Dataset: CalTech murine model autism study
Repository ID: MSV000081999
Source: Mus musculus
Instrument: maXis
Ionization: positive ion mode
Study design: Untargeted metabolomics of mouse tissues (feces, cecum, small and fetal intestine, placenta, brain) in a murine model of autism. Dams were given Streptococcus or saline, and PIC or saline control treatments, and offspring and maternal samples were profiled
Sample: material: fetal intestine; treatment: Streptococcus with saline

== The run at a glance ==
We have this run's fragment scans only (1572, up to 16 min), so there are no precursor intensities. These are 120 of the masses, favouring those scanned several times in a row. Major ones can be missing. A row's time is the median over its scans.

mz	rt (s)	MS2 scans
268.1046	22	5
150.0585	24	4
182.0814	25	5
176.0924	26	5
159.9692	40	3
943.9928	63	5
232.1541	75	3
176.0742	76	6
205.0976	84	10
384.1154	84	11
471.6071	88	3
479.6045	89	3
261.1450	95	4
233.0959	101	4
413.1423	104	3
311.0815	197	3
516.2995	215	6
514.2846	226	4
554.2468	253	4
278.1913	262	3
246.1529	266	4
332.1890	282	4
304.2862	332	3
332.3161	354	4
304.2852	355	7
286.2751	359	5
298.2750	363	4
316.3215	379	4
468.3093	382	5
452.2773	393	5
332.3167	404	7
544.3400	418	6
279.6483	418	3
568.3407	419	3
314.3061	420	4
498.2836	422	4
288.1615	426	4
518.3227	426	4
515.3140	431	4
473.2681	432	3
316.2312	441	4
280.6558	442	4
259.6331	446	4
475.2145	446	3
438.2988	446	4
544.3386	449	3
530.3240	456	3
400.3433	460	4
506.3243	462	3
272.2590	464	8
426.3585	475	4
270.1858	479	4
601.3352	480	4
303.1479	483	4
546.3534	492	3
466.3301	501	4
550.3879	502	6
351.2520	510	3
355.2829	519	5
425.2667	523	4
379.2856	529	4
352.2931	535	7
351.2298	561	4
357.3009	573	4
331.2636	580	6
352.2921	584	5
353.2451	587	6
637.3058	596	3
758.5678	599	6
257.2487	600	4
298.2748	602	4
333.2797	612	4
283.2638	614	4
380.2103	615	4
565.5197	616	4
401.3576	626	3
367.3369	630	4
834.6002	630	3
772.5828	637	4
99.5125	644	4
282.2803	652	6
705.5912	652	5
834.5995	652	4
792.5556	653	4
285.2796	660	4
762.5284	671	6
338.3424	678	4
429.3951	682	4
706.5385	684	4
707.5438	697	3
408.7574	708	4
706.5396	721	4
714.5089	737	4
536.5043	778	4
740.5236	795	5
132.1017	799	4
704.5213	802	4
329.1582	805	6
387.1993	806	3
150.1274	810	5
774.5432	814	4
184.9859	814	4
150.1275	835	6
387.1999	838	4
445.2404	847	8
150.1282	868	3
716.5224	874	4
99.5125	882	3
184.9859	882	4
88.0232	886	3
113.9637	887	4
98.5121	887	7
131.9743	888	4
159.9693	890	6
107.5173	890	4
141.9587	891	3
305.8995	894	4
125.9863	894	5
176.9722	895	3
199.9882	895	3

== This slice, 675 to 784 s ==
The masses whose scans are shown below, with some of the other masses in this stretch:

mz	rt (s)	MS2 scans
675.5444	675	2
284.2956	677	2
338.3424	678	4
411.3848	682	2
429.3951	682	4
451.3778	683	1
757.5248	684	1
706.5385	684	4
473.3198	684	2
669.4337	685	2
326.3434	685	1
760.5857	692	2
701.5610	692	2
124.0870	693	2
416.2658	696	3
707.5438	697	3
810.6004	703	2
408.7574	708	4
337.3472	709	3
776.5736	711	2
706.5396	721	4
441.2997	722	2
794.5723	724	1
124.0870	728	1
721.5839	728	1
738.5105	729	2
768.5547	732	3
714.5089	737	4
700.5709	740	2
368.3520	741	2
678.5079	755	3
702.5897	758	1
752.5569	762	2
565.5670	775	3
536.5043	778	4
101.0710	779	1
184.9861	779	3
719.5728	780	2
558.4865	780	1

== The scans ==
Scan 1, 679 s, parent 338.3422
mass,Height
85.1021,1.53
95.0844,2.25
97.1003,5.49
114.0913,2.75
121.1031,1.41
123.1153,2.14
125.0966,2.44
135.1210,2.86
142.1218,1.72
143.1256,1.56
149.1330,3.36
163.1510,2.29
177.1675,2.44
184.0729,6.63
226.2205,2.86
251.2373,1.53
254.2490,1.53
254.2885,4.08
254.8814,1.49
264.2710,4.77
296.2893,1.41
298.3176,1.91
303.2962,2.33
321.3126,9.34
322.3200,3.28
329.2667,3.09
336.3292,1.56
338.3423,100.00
Low-mass fragments fit 125.0966 C8H13O+, 114.0913 C6H12NO+. No formula scored well. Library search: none.

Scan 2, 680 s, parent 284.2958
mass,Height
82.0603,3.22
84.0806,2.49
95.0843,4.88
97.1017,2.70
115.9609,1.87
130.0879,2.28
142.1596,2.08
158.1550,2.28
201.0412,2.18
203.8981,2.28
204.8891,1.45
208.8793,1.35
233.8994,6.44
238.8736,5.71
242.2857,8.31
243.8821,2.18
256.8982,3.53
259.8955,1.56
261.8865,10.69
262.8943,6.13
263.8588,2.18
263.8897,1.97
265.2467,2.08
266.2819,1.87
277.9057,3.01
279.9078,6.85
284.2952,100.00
Ion formula probably C18H38NO+.

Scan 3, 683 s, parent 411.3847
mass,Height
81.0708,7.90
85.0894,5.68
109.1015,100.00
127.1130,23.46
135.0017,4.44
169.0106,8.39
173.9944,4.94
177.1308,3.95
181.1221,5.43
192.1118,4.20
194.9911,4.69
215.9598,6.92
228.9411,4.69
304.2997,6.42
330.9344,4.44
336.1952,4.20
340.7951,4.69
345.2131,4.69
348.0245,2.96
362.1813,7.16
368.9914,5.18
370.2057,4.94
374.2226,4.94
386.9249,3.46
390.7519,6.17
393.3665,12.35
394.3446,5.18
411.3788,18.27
The ion is C26H51O3+. This scan alone may not settle the call.
Peak assignments:
- m/z 411.3788 precursor
- m/z 181.1221 C11H17O2+
- m/z 109.1015 C8H13+
- m/z 81.0708 C6H9+

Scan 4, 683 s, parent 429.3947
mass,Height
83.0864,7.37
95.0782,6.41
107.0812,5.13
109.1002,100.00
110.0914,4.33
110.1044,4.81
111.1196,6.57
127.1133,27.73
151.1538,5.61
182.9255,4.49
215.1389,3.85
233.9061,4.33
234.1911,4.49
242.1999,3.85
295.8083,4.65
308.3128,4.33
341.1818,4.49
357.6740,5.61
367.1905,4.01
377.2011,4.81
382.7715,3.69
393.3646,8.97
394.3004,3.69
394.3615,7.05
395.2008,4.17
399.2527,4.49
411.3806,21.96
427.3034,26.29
Ion formula probably C26H53O4+.
Peak assignments:
- m/z 109.1002 C8H13+
- m/z 83.0864 C6H11+

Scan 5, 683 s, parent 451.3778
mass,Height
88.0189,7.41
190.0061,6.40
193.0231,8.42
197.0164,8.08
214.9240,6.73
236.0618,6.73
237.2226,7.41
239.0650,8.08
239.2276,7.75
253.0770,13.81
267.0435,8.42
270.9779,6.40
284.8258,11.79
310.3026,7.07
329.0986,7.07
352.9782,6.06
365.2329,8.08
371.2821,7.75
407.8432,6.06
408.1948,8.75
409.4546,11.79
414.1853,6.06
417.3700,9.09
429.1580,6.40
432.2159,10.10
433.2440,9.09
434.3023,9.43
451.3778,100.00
Ion formula probably C26H52NaO4+. Another ion of the same compound would help confirm this.

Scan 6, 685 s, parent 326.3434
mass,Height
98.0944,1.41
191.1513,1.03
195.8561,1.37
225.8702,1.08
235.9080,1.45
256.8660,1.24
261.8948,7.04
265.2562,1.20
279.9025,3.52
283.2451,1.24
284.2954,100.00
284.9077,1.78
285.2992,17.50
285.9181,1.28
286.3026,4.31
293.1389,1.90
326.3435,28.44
Ion formula probably C21H44NO+. This scan alone may not settle the call.
Peak assignments:
- m/z 326.3435 precursor
- m/z 284.2954 C18H38NO+ (C3H6 lost)

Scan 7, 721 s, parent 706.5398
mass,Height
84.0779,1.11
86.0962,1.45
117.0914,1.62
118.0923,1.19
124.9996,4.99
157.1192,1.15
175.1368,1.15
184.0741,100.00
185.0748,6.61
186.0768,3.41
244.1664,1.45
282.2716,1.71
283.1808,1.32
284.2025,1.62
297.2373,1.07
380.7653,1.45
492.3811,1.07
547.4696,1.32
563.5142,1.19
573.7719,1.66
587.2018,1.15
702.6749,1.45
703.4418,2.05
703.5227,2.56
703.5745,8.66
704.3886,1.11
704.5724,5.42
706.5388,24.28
Lipid: PC 30:0 (C38H76NO8P, [M+H]+).
Peak assignments:
- m/z 706.5388 precursor
- m/z 184.0741 C5H15NO4P+
- m/z 124.9996 C2H6O4P+

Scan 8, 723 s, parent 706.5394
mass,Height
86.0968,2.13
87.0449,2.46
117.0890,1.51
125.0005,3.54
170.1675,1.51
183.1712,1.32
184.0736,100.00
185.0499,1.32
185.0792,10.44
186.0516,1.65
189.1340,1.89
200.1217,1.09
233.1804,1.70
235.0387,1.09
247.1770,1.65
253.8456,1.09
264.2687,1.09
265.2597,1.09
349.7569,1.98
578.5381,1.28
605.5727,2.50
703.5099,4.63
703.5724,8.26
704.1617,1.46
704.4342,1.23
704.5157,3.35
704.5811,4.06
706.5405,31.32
[M+H]+ of PC 30:0, C38H76NO8P (rule-based lipid annotation).
Peak assignments:
- m/z 706.5405 precursor
- m/z 184.0736 C5H15NO4P+

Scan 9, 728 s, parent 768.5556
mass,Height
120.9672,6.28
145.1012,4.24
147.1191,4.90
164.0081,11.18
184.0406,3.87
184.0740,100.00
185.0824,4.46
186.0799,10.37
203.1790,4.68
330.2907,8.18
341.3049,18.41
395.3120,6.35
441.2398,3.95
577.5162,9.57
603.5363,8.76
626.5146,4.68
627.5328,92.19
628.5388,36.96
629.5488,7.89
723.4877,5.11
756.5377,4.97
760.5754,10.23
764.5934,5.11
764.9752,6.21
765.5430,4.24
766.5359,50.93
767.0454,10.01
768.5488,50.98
The ion is C43H79NO8P+.
Peak assignments:
- m/z 768.5488 precursor
- m/z 629.5488 C41H73O4+
- m/z 627.5328 C41H71O4+
- m/z 626.5146 C40H68NO4+
- m/z 577.5162 C37H69O4+
- m/z 341.3049 C21H41O3+
- m/z 203.1790 C15H23+
- m/z 184.0740 C5H15NO4P+
- m/z 145.1012 C11H13+

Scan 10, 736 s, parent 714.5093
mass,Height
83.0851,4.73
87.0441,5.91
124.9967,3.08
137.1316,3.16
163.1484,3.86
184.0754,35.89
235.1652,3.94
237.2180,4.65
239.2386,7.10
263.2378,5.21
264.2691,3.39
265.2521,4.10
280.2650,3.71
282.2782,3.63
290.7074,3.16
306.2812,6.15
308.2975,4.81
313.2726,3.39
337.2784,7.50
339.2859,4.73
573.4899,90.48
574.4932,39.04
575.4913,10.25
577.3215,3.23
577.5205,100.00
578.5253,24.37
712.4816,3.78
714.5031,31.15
The ion is C39H73NO8P+.
Peak assignments:
- m/z 714.5031 precursor
- m/z 577.5205 C37H69O4+
- m/z 575.4913 C36H65NO4+•
- m/z 573.4899 C37H65O4+
- m/z 265.2521 C18H33O+
- m/z 263.2378 C18H31O+
- m/z 184.0754 C12H10NO+
- m/z 87.0441 C4H7O2+
- m/z 83.0851 C6H11+

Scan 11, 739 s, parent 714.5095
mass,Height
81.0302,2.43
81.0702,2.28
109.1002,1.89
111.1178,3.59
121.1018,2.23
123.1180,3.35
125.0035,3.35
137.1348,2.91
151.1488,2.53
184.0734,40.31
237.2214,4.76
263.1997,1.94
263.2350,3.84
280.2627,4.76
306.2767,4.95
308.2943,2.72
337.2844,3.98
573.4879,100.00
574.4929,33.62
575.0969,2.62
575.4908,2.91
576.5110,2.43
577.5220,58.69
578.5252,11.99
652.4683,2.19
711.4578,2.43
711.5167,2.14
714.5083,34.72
The ion is C39H73NO8P+.
Peak assignments:
- m/z 714.5083 precursor
- m/z 573.4879 C37H65O4+
- m/z 280.2627 C18H34NO+
- m/z 237.2214 C16H29O+
- m/z 184.0734 C5H15NO4P+

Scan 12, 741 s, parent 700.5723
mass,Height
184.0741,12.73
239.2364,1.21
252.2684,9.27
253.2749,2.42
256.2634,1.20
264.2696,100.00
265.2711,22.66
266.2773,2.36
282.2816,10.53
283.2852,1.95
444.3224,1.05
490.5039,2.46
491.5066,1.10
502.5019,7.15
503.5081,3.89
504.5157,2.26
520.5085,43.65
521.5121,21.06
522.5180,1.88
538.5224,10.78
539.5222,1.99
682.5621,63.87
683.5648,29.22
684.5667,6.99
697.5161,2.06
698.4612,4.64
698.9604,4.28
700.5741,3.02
Fragments are those of a hexosylceramide. Mass fits HexCer 18:1;O2/16:0, C40H77NO8, as [M+H]+. Double-bond positions are not determined.
Peak assignments:
- m/z 700.5741 precursor
- m/z 682.5621 C40H76NO7+ (H2O lost)
- m/z 520.5085 C34H66NO2+
- m/z 264.2696 C18H34N+
- m/z 252.2684 C17H34N+

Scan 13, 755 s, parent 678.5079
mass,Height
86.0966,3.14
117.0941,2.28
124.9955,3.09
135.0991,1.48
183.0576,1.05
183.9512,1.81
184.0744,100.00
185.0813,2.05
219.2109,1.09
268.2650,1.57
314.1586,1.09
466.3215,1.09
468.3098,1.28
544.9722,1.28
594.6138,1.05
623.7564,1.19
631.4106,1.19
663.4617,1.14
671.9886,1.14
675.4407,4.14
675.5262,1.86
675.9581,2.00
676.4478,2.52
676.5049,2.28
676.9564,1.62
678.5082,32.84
Fragments are those of a phosphatidylcholine. Mass fits PC 28:0, C36H72NO8P, as [M+H]+. Only the total of carbons and double bonds is known.

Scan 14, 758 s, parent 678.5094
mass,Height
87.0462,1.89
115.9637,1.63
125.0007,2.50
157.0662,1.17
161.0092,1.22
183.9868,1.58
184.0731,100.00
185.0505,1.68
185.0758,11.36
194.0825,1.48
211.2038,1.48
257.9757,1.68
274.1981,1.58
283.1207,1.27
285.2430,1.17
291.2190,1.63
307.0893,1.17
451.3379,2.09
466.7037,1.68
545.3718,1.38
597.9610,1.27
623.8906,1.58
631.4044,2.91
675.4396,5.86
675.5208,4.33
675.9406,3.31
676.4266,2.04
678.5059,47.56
PC 28:0, C36H72NO8P, [M+H]+; phosphatidylcholine by its class-specific fragments. Only the total of carbons and double bonds is known.
Peak assignments:
- m/z 678.5059 precursor
- m/z 184.0731 C5H15NO4P+

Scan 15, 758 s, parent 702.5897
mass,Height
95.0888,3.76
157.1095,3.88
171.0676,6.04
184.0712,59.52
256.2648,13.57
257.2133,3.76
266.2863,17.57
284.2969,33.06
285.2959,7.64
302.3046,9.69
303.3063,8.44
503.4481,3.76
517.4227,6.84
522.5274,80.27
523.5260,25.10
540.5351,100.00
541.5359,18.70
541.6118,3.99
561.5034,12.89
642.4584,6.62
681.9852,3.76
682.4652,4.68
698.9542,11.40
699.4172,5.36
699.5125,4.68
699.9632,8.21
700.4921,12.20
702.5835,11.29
Precursor loses C6H10O5 to 540.5351, C6H12O6 to 522.5274. No formula scored well. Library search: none.

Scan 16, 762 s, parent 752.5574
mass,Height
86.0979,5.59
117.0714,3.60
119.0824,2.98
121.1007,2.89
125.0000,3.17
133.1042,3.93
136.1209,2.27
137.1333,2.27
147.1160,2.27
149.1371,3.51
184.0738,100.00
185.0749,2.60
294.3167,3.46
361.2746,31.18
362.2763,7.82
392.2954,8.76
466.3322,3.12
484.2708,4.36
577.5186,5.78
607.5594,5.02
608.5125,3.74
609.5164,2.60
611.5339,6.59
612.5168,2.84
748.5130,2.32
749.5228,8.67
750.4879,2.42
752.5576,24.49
The ion is C43H79NO7P+. Likely class: Glycerophospholipids.
Peak assignments:
- m/z 752.5576 precursor
- m/z 577.5186 C37H69O4+
- m/z 392.2954 C27H38NO+
- m/z 361.2746 C23H37O3+
- m/z 184.0738 C5H15NO4P+

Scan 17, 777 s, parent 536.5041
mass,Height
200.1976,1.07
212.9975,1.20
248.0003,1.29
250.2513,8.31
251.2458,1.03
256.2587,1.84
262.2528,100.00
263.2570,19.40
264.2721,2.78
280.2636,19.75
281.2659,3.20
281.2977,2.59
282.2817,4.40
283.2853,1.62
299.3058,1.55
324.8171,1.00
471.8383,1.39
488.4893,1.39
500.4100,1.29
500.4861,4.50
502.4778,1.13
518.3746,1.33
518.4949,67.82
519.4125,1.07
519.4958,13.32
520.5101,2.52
Ion C34H66NO3+, likely [M+H]+ of C34H65NO3; structure open.
Peak assignments:
- m/z 518.4949 C34H64NO2+ (H2O lost)
- m/z 280.2636 C18H34NO+
- m/z 262.2528 C18H32N+

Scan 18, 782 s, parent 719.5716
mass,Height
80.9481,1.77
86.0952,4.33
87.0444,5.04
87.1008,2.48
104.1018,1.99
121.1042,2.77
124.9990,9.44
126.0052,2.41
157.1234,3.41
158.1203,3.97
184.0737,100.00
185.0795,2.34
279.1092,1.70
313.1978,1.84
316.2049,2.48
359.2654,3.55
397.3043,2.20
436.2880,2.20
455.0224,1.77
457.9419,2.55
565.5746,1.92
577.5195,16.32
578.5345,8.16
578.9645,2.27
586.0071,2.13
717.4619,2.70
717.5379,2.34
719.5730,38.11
Ion C39H80N2O7P+, likely [M+H]+ of C39H79N2O7P; structure open.
Peak assignments:
- m/z 719.5730 precursor
- m/z 184.0737 C5H15NO4P+
- m/z 87.0444 C4H7O2+

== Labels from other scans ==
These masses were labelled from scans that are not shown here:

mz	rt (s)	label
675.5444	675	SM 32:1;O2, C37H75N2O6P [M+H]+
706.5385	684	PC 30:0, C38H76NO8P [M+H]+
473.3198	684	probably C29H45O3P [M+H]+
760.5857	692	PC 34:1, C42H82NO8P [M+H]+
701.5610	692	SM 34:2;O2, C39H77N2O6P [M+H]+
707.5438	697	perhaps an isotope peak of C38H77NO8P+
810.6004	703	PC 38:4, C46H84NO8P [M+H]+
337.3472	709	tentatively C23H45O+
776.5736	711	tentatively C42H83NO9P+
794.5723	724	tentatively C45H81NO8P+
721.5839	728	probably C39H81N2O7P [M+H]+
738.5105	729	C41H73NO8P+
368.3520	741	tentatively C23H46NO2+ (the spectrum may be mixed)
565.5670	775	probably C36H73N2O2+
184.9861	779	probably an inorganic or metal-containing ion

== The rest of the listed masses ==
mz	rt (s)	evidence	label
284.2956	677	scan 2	tentatively C18H38NO+
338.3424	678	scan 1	not assigned
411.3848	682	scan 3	probably C26H51O3+
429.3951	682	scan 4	tentatively C26H53O4+
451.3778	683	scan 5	tentatively C26H52NaO4+
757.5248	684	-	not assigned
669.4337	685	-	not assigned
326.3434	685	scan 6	tentatively C21H44NO+
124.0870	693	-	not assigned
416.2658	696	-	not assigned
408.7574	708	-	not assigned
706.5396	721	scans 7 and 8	PC 30:0, C38H76NO8P [M+H]+
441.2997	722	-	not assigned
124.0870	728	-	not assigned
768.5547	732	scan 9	C43H79NO8P+
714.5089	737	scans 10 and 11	C39H73NO8P+
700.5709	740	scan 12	HexCer 18:1;O2/16:0, C40H77NO8 [M+H]+
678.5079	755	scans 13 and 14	PC 28:0, C36H72NO8P [M+H]+
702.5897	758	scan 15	not assigned
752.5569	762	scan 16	C43H79NO7P+
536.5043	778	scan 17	probably C34H65NO3 [M+H]+
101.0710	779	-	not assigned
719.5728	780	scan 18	probably C39H79N2O7P [M+H]+
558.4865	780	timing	probably [M+Na]+ of the molecule that gives 536.5043 (C34H65NO3)

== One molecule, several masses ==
- At 778 s, 2 masses probably come from one molecule, C34H65NO3: 536.5043 [M+H]+ and 558.4865 [M+Na]+.